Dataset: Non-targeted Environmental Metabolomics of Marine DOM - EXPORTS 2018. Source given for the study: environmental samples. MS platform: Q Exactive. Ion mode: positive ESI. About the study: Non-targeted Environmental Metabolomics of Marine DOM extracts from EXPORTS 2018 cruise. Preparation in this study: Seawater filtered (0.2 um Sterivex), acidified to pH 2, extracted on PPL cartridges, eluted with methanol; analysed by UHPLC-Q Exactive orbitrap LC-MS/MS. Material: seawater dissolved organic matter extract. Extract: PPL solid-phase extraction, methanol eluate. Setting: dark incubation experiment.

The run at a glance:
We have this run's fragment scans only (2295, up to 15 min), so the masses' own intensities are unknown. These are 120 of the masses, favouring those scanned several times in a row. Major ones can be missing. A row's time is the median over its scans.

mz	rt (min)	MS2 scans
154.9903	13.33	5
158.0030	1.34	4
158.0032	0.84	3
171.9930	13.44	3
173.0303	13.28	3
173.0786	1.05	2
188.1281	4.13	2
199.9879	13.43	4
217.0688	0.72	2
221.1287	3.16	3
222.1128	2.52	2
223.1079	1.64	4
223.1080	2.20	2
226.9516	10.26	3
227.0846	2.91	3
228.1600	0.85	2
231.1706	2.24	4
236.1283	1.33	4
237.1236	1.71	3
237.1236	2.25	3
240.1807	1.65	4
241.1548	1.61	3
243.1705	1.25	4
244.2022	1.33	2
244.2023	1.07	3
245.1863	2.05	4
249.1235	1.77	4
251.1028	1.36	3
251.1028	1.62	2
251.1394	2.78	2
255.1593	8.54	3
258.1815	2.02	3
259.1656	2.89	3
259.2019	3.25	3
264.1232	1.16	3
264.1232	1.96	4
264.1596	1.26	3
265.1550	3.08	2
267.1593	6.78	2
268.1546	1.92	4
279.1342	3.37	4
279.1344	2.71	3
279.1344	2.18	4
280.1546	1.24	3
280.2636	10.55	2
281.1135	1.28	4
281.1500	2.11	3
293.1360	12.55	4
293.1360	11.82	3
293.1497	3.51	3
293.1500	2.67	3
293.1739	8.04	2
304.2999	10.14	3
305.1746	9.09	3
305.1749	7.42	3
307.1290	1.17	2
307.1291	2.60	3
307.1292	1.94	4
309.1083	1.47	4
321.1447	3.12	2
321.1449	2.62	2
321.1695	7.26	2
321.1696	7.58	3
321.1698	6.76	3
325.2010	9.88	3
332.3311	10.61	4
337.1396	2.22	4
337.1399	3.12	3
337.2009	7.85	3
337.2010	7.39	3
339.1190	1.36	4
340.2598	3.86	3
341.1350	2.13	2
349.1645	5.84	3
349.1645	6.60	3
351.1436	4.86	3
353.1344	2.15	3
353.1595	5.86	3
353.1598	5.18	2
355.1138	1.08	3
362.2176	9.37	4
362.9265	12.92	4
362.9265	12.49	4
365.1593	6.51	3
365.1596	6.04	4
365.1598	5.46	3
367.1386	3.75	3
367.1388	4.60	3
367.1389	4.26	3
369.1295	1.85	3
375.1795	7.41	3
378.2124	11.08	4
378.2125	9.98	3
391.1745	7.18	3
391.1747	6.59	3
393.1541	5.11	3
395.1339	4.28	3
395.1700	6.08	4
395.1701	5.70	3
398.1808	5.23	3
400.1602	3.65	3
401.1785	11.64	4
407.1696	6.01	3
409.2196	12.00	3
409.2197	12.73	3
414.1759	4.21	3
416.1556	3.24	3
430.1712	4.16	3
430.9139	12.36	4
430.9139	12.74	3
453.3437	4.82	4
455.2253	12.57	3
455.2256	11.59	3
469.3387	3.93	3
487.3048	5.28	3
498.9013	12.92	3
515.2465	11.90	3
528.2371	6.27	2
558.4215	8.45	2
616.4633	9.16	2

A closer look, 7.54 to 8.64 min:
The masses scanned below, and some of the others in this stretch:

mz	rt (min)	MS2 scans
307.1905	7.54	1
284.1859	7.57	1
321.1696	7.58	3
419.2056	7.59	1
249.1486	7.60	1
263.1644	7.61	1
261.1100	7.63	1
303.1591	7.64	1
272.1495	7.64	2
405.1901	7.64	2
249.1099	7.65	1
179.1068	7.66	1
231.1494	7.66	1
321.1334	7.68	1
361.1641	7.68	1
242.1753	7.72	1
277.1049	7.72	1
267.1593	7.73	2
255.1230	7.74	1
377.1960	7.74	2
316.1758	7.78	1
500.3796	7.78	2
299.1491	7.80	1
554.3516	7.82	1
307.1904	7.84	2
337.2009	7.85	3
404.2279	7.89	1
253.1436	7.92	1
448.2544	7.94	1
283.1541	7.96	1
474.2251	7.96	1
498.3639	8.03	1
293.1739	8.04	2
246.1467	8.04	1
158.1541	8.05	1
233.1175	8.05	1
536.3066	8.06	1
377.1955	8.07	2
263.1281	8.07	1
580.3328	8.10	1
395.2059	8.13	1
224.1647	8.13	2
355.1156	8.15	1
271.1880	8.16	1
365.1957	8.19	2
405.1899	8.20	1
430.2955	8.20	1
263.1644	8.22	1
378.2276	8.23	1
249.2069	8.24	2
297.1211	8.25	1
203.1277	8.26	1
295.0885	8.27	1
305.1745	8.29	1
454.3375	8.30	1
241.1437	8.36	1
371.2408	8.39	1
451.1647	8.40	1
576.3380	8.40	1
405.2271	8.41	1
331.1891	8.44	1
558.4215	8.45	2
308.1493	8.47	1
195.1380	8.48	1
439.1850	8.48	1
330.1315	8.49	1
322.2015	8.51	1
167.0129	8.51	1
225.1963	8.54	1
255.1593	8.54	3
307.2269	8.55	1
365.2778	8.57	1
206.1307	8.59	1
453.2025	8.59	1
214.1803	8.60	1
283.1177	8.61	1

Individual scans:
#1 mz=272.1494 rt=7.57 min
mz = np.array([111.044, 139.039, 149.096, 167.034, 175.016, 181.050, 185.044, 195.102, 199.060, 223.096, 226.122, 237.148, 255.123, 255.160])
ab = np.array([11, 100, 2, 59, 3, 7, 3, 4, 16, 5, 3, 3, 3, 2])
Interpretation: Ion C13H22NO5+, likely [M+NH4]+ of C13H18O5; structure open. (p = 0.92).
Annotated peaks:
- 223.096 C12H15O4+
- 199.060 C9H11O5+ (C4H11N lost)
- 195.102 C11H15O3+ (C2H7NO2 lost)
- 139.039 C7H7O3+
- 111.044 C6H7O2+

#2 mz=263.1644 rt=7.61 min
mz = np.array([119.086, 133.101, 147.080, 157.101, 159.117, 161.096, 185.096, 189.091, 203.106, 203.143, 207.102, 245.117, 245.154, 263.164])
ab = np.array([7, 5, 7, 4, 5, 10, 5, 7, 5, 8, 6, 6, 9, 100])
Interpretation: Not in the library, but it fragments like Damsin (C=C1C(=O)OC2C1CCC(C)C1CCC(=O)C12C) offset by +14.0157 = +CH2. So [M+H]+ of C16H22O3. The formula is firmer than the structure.
Annotated peaks:
- 263.164 precursor
- 245.154 C16H21O2+ (H2O lost)
- 203.143 C14H19O+ (C2H4O2 lost)
- 203.106 C13H15O2+ (C3H8O lost)
- 189.091 C12H13O2+ (C4H10O lost)
- 185.096 C13H13O+
- 161.096 C11H13O+
- 159.117 C12H15+
- 157.101 C12H13+
- 147.080 C10H11O+
- 133.101 C10H13+
- 119.086 C9H11+

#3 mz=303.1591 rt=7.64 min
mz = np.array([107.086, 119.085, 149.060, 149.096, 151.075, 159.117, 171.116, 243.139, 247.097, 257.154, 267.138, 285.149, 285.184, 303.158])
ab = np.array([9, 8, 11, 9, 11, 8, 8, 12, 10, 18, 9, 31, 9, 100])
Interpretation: Probably not a sample metabolite as such: calcium adduct ion, CaC15H28O2Na+. (p = 0.52)

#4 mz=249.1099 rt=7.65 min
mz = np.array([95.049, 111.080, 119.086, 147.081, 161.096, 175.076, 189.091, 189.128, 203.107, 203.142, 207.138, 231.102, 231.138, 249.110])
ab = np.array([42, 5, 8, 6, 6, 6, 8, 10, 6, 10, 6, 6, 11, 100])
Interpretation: Ion C12H18NaO4+, likely [M+Na]+ of C12H18O4; structure open. This ion alone may not settle the call. (p = 0.86).
Annotated peaks:
- 249.110 precursor
- 189.091 C12H13O2+
- 175.076 C11H11O2+
- 161.096 C11H13O+
- 147.081 C10H11O+
- 119.086 C9H11+
- 111.080 C7H11O+
- 95.049 C6H7O+

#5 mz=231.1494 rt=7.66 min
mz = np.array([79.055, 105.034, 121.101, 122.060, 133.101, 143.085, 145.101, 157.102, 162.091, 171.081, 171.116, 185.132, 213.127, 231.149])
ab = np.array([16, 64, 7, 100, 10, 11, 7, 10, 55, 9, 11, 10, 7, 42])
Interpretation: Ion C14H19N2O+, likely [M+H]+ of C14H18N2O; structure open. (p = 0.93). Likely class: Benzene and substituted derivatives.
Annotated peaks:
- 231.149 precursor
- 171.116 C13H15+ (CH4N2O lost)
- 171.081 C12H11O+ (C2H8N2 lost)
- 162.091 C10H12NO+ (C4H7N lost)
- 157.102 C12H13+ (C2H6N2O lost)
- 145.101 C11H13+ (C3H6N2O lost)
- 143.085 C11H11+ (C3H8N2O lost)
- 133.101 C10H13+ (C4H6N2O lost)
- 122.060 C7H8NO+
- 121.101 C9H13+
- 105.034 C7H5O+
- 79.055 C6H7+

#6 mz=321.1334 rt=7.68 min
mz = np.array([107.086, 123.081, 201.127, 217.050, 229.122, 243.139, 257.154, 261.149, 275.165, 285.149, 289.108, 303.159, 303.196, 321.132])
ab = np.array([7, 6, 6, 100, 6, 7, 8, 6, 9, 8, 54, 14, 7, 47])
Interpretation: Ion C17H21O6+, likely [M+H]+ of C17H20O6; structure open. (p = 0.96).
Annotated peaks:
- 321.132 precursor
- 289.108 C16H17O5+ (CH4O lost)
- 243.139 C16H19O2+ (CH2O4 lost)
- 229.122 C15H17O2+ (C2H4O4 lost)
- 217.050 C12H9O4+
- 201.127 C14H17O+
- 107.086 C8H11+

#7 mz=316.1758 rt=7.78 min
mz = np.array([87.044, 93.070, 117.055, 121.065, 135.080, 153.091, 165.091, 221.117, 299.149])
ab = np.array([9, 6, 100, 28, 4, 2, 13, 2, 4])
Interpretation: Composition C15H26NO6+; not identified further. (p = 1.00).
Annotated peaks:
- 299.149 C15H23O6+ (NH3 lost)
- 165.091 C10H13O2+
- 135.080 C9H11O+
- 121.065 C8H9O+
- 117.055 C5H9O3+
- 93.070 C7H9+
- 87.044 C4H7O2+

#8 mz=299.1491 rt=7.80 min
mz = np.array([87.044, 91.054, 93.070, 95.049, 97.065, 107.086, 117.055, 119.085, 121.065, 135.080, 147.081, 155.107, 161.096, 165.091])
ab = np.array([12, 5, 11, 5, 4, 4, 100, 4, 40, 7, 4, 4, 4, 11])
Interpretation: Ion C15H23O6+, likely [M+H]+ of C15H22O6; structure open. (p = 0.83).
Annotated peaks:
- 165.091 C10H13O2+
- 161.096 C11H13O+
- 155.107 C9H15O2+
- 135.080 C9H11O+
- 121.065 C8H9O+
- 117.055 C5H9O3+
- 97.065 C6H9O+
- 95.049 C6H7O+
- 93.070 C7H9+
- 91.054 C7H7+
- 87.044 C4H7O2+

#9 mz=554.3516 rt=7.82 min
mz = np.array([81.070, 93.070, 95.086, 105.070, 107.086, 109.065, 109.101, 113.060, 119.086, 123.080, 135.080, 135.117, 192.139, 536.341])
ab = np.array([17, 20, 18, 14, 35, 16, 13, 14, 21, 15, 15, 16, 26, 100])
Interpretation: Tentative composition C30H52NO6S+. (p = 0.89).
Annotated peaks:
- 536.341 C30H50NO5S+ (H2O lost)
- 192.139 C12H18NO+
- 135.117 C10H15+
- 135.080 C9H11O+
- 119.086 C9H11+
- 113.060 C6H9O2+
- 109.101 C8H13+
- 109.065 C7H9O+
- 107.086 C8H11+
- 105.070 C8H9+
- 95.086 C7H11+
- 93.070 C7H9+
- 81.070 C6H9+

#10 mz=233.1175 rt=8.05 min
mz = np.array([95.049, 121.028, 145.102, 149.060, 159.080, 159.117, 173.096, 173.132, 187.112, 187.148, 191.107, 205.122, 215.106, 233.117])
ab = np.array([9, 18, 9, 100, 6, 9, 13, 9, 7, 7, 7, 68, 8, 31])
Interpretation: Composition C14H17O3+; not identified further. (p = 1.00).
Annotated peaks:
- 233.117 precursor
- 215.106 C14H15O2+ (H2O lost)
- 205.122 C13H17O2+ (CO lost)
- 191.107 C12H15O2+ (C2H2O lost)
- 187.112 C13H15O+ (CH2O2 lost)
- 173.096 C12H13O+ (C2H4O2 lost)
- 159.117 C12H15+ (C2H2O3 lost)
- 159.080 C11H11O+ (C3H6O2 lost)
- 149.060 C9H9O2+ (C5H8O lost)
- 145.102 C11H13+ (C3H4O3 lost)
- 121.028 C7H5O2+
- 95.049 C6H7O+

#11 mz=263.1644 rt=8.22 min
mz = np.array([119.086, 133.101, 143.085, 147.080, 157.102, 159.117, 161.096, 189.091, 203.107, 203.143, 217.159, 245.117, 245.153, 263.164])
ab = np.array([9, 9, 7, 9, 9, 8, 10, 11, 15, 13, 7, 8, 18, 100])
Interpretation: Composition C16H23O3+; not identified further. (p = 1.00).
Annotated peaks:
- 263.164 precursor
- 245.153 C16H21O2+ (H2O lost)
- 217.159 C15H21O+ (CH2O2 lost)
- 203.143 C14H19O+ (C2H4O2 lost)
- 203.107 C13H15O2+ (C3H8O lost)
- 189.091 C12H13O2+ (C4H10O lost)
- 161.096 C11H13O+
- 159.117 C12H15+
- 157.102 C12H13+
- 147.080 C10H11O+
- 143.085 C11H11+
- 133.101 C10H13+
- 119.086 C9H11+

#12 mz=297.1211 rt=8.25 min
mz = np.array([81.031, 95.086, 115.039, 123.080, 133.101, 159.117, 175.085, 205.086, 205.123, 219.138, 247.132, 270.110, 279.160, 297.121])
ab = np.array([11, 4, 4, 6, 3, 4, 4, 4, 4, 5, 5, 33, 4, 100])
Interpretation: Ion C15H18N2NaO3+, likely [M+Na]+ of C15H18N2O3; structure open. (p = 0.92). Likely class: Benzene and substituted derivatives.
Annotated peaks:
- 297.121 precursor
- 270.110 C14H17NNaO3+ (HCN lost)
- 205.123 C13H17O2+ (C2HN2NaO lost)
- 205.086 C12H13O3+ (C3H5N2Na lost)
- 175.085 C8H12N2NaO+
- 159.117 C12H15+
- 133.101 C10H13+
- 115.039 C5H7O3+
- 95.086 C7H11+
- 81.031 C3H6NaO+

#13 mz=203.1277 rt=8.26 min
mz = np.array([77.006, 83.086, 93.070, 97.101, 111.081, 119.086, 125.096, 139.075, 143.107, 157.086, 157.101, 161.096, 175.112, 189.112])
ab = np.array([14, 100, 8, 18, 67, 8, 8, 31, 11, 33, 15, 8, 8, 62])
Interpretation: Ion C10H19O4+, likely [M+H]+ of C10H18O4; structure open. (p = 0.95). Likely class: Fatty Acyls.
Annotated peaks:
- 189.112 C9H17O4+ (CH2 lost)
- 157.086 C8H13O3+ (C2H6O lost)
- 143.107 C8H15O2+ (C2H4O2 lost)
- 139.075 C8H11O2+
- 125.096 C8H13O+ (C2H6O3 lost)
- 119.086 C9H11+
- 111.081 C7H11O+ (C3H8O3 lost)
- 97.101 C7H13+
- 93.070 C7H9+
- 83.086 C6H11+
Chance of each structure for C10H18O4 [M+H]+:
- 0.18 8-ethoxy-8-oxooctanoic acid, CCOC(=O)CCCCCCC(=O)O
- 0.13 Dimethyl suberate, COC(=O)CCCCCCC(=O)OC
- 0.09 Sebacic acid, O=C(O)CCCCCCCCC(=O)O
- 0.08 COC(=O)CCCCCCCC(=O)O
- 0.52 other

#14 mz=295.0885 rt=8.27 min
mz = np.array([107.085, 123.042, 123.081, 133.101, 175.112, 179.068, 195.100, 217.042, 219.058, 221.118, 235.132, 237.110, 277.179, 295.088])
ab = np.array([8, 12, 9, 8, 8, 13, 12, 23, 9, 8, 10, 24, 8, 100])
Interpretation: Precursor loses C6H6 to 217.042. No formula scored well. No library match.

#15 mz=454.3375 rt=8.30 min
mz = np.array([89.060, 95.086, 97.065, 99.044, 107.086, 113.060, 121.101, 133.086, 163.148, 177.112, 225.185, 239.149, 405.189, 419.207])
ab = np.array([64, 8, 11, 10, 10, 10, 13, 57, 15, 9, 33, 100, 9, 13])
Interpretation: Ion C22H48NO8+, likely [M+NH4]+ of C22H44O8; structure open. (p = 0.87).
Annotated peaks:
- 239.149 C10H23O6+
- 225.185 C14H25O2+
- 177.112 C8H17O4+
- 163.148 C12H19+
- 133.086 C6H13O3+
- 121.101 C9H13+
- 113.060 C6H9O2+
- 107.086 C8H11+
- 99.044 C5H7O2+
- 97.065 C6H9O+
- 95.086 C7H11+
- 89.060 C4H9O2+

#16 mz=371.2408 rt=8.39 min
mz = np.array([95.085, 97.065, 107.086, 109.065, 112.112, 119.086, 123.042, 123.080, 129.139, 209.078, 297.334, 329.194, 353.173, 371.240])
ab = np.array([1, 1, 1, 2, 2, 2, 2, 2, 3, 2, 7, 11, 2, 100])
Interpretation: Ion C18H36NaO6+, likely [M+Na]+ of C18H36O6; structure open. This ion alone may not settle the call. (p = 0.75).
Annotated peaks:
- 371.240 precursor
- 329.194 C15H30NaO6+ (C3H6 lost)
- 123.042 C5H8NaO2+
- 119.086 C9H11+
- 109.065 C7H9O+
- 107.086 C8H11+
- 97.065 C6H9O+
- 95.085 C7H11+

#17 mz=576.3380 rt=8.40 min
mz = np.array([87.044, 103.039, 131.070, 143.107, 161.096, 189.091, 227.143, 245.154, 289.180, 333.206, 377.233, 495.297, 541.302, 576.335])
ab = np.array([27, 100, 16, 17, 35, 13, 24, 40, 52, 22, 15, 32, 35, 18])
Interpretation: Ion C28H50NO11+, likely [M+NH4]+ of C28H46O11; structure open. (p = 0.98). Likely class: Benzene and substituted derivatives.
Annotated peaks:
- 576.335 precursor
- 541.302 C28H45O10+ (H2O + NH3 lost)
- 289.180 C18H25O3+
- 245.154 C16H21O2+
- 227.143 C16H19O+
- 189.091 C12H13O2+
- 161.096 C11H13O+
- 143.107 C8H15O2+
- 131.070 C6H11O3+
- 103.039 C4H7O3+
- 87.044 C4H7O2+

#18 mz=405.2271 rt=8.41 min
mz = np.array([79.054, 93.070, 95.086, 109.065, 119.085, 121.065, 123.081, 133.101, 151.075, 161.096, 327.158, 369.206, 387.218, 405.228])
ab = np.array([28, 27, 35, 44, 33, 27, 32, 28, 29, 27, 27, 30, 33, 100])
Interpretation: Composition C23H33O6+; not identified further. (p = 1.00).
Annotated peaks:
- 405.228 precursor
- 369.206 C23H29O4+ (2 H2O lost)
- 161.096 C11H13O+
- 151.075 C9H11O2+
- 133.101 C10H13+
- 121.065 C8H9O+
- 119.085 C9H11+
- 109.065 C7H9O+
- 95.086 C7H11+
- 93.070 C7H9+
- 79.054 C6H7+

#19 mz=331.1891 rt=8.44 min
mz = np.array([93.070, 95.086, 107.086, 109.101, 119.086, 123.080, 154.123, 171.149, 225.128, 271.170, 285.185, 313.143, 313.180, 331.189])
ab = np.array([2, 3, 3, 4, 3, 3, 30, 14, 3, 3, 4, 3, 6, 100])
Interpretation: Precursor loses CH2O2 to 285.185. Small ions: 171.149 C9H19N2O+, 154.123 C9H16NO+, 119.086 C9H11+, 109.101 C8H13+, 107.086 C8H11+, 95.086 C7H11+, 93.070 C7H9+. No formula scored well. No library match.

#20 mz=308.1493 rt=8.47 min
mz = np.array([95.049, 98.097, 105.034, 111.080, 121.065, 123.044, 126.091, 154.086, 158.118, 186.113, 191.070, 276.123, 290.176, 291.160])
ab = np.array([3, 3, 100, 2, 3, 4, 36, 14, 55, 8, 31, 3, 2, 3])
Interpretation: Ion C16H22NO5+, likely [M+H]+ of C16H21NO5; structure open. (p = 0.89). Likely class: Carboxylic acids and derivatives.
Annotated peaks:
- 191.070 C11H11O3+
- 186.113 C9H16NO3+
- 158.118 C8H16NO2+
- 154.086 C8H12NO2+
- 126.091 C7H12NO+
- 123.044 C7H7O2+
- 105.034 C7H5O+

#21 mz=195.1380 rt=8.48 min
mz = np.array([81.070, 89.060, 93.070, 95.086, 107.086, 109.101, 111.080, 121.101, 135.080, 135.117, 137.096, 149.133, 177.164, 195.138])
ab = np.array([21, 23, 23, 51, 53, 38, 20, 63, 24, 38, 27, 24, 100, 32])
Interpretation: Ion C12H19O2+, likely [M+H]+ of C12H18O2; structure open. (p = 0.86).
Annotated peaks:
- 195.138 precursor
- 149.133 C11H17+ (CH2O2 lost)
- 137.096 C9H13O+ (C3H6O lost)
- 135.117 C10H15+ (C2H4O2 lost)
- 135.080 C9H11O+ (C3H8O lost)
- 121.101 C9H13+ (C3H6O2 lost)
- 111.080 C7H11O+ (C5H8O lost)
- 109.101 C8H13+ (C4H6O2 lost)
- 107.086 C8H11+ (C4H8O2 lost)
- 95.086 C7H11+
- 93.070 C7H9+
- 81.070 C6H9+

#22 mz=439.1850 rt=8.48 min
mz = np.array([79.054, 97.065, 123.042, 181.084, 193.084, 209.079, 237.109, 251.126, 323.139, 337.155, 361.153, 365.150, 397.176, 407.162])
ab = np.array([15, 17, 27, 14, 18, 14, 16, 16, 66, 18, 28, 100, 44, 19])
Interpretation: Ion C24H27N2O6+, likely [M+H]+ of C24H26N2O6; structure open. This scan alone may not settle the call. (p = 0.75).
Annotated peaks:
- 397.176 C22H25N2O5+ (C2H2O lost)
- 365.150 C21H21N2O4+ (C3H6O2 lost)
- 361.153 C19H23NO6+•
- 337.155 C20H21N2O3+
- 323.139 C19H19N2O3+
- 97.065 C6H9O+
- 79.054 C6H7+

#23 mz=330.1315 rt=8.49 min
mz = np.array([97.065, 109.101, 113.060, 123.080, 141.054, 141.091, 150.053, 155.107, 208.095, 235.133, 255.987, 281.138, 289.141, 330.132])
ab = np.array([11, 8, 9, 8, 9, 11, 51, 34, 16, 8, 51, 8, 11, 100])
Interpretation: Appears at about the same time as scan 20, and the two masses fit one molecule, C16H21NO5, as [M+H]+ there and [M+Na]+ here. That would make the ion C16H21NNaO5+.
Annotated peaks:
- 330.132 precursor
- 281.138 C15H21O5+ (CNNa lost)
- 235.133 C14H19O3+ (C2H2NNaO2 lost)
- 208.095 C9H15NNaO3+
- 155.107 C9H15O2+
- 150.053 C6H9NNaO2+
- 141.091 C8H13O2+
- 141.054 C7H9O3+
- 113.060 C6H9O2+
- 109.101 C8H13+
- 97.065 C6H9O+

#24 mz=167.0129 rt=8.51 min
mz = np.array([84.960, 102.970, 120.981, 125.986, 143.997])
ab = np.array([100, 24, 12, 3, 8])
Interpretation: Likely inorganic or metal-containing ion. (p = 0.80)

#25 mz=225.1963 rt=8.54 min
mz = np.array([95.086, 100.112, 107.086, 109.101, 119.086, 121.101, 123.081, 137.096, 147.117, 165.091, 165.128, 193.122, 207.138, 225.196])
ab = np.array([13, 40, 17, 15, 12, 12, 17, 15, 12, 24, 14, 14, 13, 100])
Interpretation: Tentatively Dicyclohexylurea, O=C(NC1CCCCC1)NC1CCCCC1 (C13H24N2O, [M+H]+). (p = 0.68).
Annotated peaks:
- 225.196 precursor
- 165.128 C11H17O+ (C2H8N2 lost)
- 147.117 C11H15+
- 137.096 C9H13O+ (C4H12N2 lost)
- 121.101 C9H13+
- 119.086 C9H11+
- 109.101 C8H13+
- 107.086 C8H11+
- 100.112 C6H14N+
- 95.086 C7H11+
Chance of each structure for C13H24N2O [M+H]+:
- 0.68 Dicyclohexylurea, O=C(NC1CCCCC1)NC1CCCCC1
- 0.32 other

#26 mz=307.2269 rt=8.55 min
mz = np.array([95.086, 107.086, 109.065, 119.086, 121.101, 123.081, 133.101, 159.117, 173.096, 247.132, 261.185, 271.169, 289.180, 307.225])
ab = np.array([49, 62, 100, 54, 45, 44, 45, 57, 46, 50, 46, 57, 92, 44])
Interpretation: Composition C19H31O3+; not identified further. (p = 1.00).
Annotated peaks:
- 307.225 precursor
- 261.185 C17H25O2+ (C2H6O lost)
- 159.117 C12H15+
- 133.101 C10H13+
- 121.101 C9H13+
- 119.086 C9H11+
- 109.065 C7H9O+
- 107.086 C8H11+
- 95.086 C7H11+

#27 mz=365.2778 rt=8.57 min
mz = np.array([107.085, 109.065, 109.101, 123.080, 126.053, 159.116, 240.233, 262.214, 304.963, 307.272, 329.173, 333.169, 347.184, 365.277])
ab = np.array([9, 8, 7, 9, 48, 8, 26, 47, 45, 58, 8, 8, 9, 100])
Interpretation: [M+Na]+ of C19H38N2O3; a weak lead is Lauramidopropyl betaine, CCCCCCCCCCCC(=O)NCCC[N+](C)(C)CC(=O)[O-] or something close to it. (p = 0.63).
Annotated peaks:
- 365.277 precursor
- 307.272 C17H36N2NaO+ (C2H2O2 lost)
- 262.214 C15H29NNaO+
- 240.233 C15H30NO+
- 159.116 C12H15+
- 126.053 C4H9NNaO2+
- 109.101 C8H13+
- 109.065 C7H9O+
- 107.085 C8H11+
Chance of each structure for C19H38N2O3 [M+Na]+:
- 0.44 Lauramidopropyl betaine, CCCCCCCCCCCC(=O)NCCC[N+](C)(C)CC(=O)[O-]
- 0.56 other

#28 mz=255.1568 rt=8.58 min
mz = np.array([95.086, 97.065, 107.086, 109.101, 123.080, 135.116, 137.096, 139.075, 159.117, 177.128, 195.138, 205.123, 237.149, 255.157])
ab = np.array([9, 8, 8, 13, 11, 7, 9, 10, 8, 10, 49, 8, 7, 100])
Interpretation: Ion C12H24NaO4+, likely [M+Na]+ of C12H24O4; structure open. This scan alone may not settle the call. (p = 0.70).
Annotated peaks:
- 255.157 precursor
- 195.138 C12H19O2+
- 177.128 C12H17O+
- 159.117 C12H15+
- 139.075 C8H11O2+
- 137.096 C9H13O+
- 135.116 C10H15+
- 109.101 C8H13+
- 107.086 C8H11+
- 97.065 C6H9O+
- 95.086 C7H11+

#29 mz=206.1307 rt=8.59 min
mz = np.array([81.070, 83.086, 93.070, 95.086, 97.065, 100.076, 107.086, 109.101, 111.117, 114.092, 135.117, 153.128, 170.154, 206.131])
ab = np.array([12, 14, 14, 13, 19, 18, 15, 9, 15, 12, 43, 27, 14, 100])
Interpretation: Tentative composition C10H21ClNO+. (p = 0.80).
Annotated peaks:
- 206.131 precursor
- 170.154 C10H20NO+ (HCl lost)
- 114.092 C6H12NO+ (C4H9Cl lost)
- 111.117 C8H15+ (C2H6ClNO lost)
- 109.101 C8H13+
- 107.086 C8H11+
- 100.076 C5H10NO+
- 97.065 C6H9O+
- 95.086 C7H11+
- 93.070 C7H9+
- 83.086 C6H11+
- 81.070 C6H9+

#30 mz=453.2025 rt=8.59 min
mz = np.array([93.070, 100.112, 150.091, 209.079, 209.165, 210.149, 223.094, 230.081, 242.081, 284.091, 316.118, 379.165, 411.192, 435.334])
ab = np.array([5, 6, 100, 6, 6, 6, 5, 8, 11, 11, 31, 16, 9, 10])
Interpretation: Tentative composition C25H29N2O6+. (p = 0.88).
Annotated peaks:
- 411.192 C23H27N2O5+ (C2H2O lost)
- 379.165 C22H23N2O4+ (C3H6O2 lost)
- 316.118 C17H18NO5+
- 242.081 C14H12NO3+
- 230.081 C13H12NO3+
- 210.149 C12H20NO2+
- 209.165 C12H21N2O+
- 150.091 C9H12NO+
- 100.112 C6H14N+
- 93.070 C7H9+

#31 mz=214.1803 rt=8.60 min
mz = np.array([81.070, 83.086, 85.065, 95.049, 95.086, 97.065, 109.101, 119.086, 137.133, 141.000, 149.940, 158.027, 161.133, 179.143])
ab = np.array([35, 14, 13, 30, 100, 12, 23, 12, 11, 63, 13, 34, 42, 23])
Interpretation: Composition C12H24NO2+; not identified further. (p = 0.91).
Annotated peaks:
- 179.143 C12H19O+ (H2O + NH3 lost)
- 161.133 C12H17+ (2 H2O + NH3 lost)
- 137.133 C10H17+ (C2H7NO2 lost)
- 119.086 C9H11+
- 109.101 C8H13+
- 97.065 C6H9O+
- 95.086 C7H11+
- 95.049 C6H7O+
- 85.065 C5H9O+
- 83.086 C6H11+
- 81.070 C6H9+

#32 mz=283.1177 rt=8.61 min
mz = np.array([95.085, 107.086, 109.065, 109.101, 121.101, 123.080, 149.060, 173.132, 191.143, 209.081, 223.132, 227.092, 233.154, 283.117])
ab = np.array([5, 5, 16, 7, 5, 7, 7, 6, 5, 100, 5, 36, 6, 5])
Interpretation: Ion C14H19O6+, likely [M+H]+ of C14H18O6; structure open. (p = 0.95).
Annotated peaks:
- 283.117 precursor
- 227.092 C11H15O5+ (C3H4O lost)
- 209.081 C11H13O4+ (C3H6O2 lost)
- 149.060 C9H9O2+
- 121.101 C9H13+
- 109.101 C8H13+
- 109.065 C7H9O+
- 107.086 C8H11+
- 95.085 C7H11+

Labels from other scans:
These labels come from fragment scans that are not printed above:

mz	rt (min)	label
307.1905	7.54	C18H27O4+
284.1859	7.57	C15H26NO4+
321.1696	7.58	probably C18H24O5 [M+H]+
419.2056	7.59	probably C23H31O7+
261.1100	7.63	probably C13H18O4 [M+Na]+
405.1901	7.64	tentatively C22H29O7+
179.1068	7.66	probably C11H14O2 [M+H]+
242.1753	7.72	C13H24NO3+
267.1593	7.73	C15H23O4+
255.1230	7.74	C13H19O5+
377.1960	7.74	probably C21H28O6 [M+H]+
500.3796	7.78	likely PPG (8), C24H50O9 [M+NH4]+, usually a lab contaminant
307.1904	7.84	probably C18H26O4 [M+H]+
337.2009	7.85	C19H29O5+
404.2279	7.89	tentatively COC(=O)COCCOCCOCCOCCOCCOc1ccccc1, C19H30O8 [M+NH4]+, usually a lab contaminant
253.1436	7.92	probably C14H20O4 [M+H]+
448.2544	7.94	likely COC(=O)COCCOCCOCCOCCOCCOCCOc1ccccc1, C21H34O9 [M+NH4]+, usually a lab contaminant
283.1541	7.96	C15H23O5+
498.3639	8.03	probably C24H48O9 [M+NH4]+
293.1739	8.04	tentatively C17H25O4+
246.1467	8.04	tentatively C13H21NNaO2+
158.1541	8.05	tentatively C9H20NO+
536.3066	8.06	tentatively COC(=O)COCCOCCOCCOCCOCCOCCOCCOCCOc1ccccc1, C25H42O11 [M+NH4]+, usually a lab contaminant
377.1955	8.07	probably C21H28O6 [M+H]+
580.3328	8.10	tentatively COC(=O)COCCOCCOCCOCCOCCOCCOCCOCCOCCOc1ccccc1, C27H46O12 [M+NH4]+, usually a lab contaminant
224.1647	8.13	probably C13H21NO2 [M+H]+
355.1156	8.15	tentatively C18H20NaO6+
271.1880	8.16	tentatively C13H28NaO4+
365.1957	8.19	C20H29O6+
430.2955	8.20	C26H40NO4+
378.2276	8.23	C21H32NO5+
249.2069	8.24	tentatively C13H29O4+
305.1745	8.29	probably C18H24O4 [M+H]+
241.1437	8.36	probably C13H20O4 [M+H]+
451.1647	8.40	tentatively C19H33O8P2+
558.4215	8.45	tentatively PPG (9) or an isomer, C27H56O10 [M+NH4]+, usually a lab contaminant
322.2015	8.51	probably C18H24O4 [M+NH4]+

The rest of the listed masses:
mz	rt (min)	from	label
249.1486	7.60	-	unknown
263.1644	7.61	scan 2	probably C16H22O3 [M+H]+
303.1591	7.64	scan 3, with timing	probably [M+H-H2O]+ of the molecule that gives 321.1696 (C18H24O5)
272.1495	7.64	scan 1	probably C13H18O5 [M+NH4]+, in a PEG-type series, so probably a contaminant
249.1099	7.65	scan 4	probably C12H18O4 [M+Na]+
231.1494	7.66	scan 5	probably C14H18N2O [M+H]+
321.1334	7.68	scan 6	probably C17H20O6 [M+H]+
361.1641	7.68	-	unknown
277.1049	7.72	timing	probably [M+Na]+ of the molecule that gives 272.1495 (C13H18O5), in a PEG-type series, so probably a contaminant
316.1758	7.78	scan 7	C15H26NO6+, in a PEG-type series, so probably a contaminant
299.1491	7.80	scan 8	probably C15H22O6 [M+H]+
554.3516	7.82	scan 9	tentatively C30H52NO6S+
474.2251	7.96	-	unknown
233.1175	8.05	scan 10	C14H17O3+
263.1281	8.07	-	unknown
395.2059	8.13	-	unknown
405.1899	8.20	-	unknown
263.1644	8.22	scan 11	C16H23O3+
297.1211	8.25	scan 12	probably C15H18N2O3 [M+Na]+
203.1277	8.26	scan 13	probably C10H18O4 [M+H]+
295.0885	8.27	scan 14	unknown
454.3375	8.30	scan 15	probably C22H44O8 [M+NH4]+
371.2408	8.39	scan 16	probably C18H36O6 [M+Na]+
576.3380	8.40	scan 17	probably C28H46O11 [M+NH4]+
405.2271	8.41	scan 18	C23H33O6+
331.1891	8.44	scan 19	unknown
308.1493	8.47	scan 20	probably C16H21NO5 [M+H]+
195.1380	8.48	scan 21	probably C12H18O2 [M+H]+
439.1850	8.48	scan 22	probably C24H26N2O6 [M+H]+
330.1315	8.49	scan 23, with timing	probably [M+Na]+ of the molecule that gives 308.1493 (C16H21NO5)
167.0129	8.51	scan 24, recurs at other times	probably an inorganic or metal-containing ion (perhaps background, or a peak's tail)
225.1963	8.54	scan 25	tentatively Dicyclohexylurea, C13H24N2O [M+H]+, usually a lab contaminant
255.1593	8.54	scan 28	probably C12H24O4 [M+Na]+
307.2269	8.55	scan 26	C19H31O3+
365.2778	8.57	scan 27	tentatively Lauramidopropyl betaine or an isomer, C19H38N2O3 [M+Na]+, usually a lab contaminant
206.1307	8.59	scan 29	tentatively C10H21ClNO+
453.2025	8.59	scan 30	tentatively C25H29N2O6+
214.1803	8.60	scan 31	C12H24NO2+
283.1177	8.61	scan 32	probably C14H18O6 [M+H]+

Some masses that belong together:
- At 7.58 min, 2 masses probably come from one molecule, C18H24O5: 321.1696 [M+H]+ and 303.1591 [M+H-H2O]+.
- At 7.64 min, 2 masses probably come from one molecule, C13H18O5, in a PEG-type series, so probably a contaminant: 272.1495 [M+NH4]+ and 277.1049 [M+Na]+.
- At 8.47 min, 2 masses probably come from one molecule, C16H21NO5: 308.1493 [M+H]+ and 330.1315 [M+Na]+.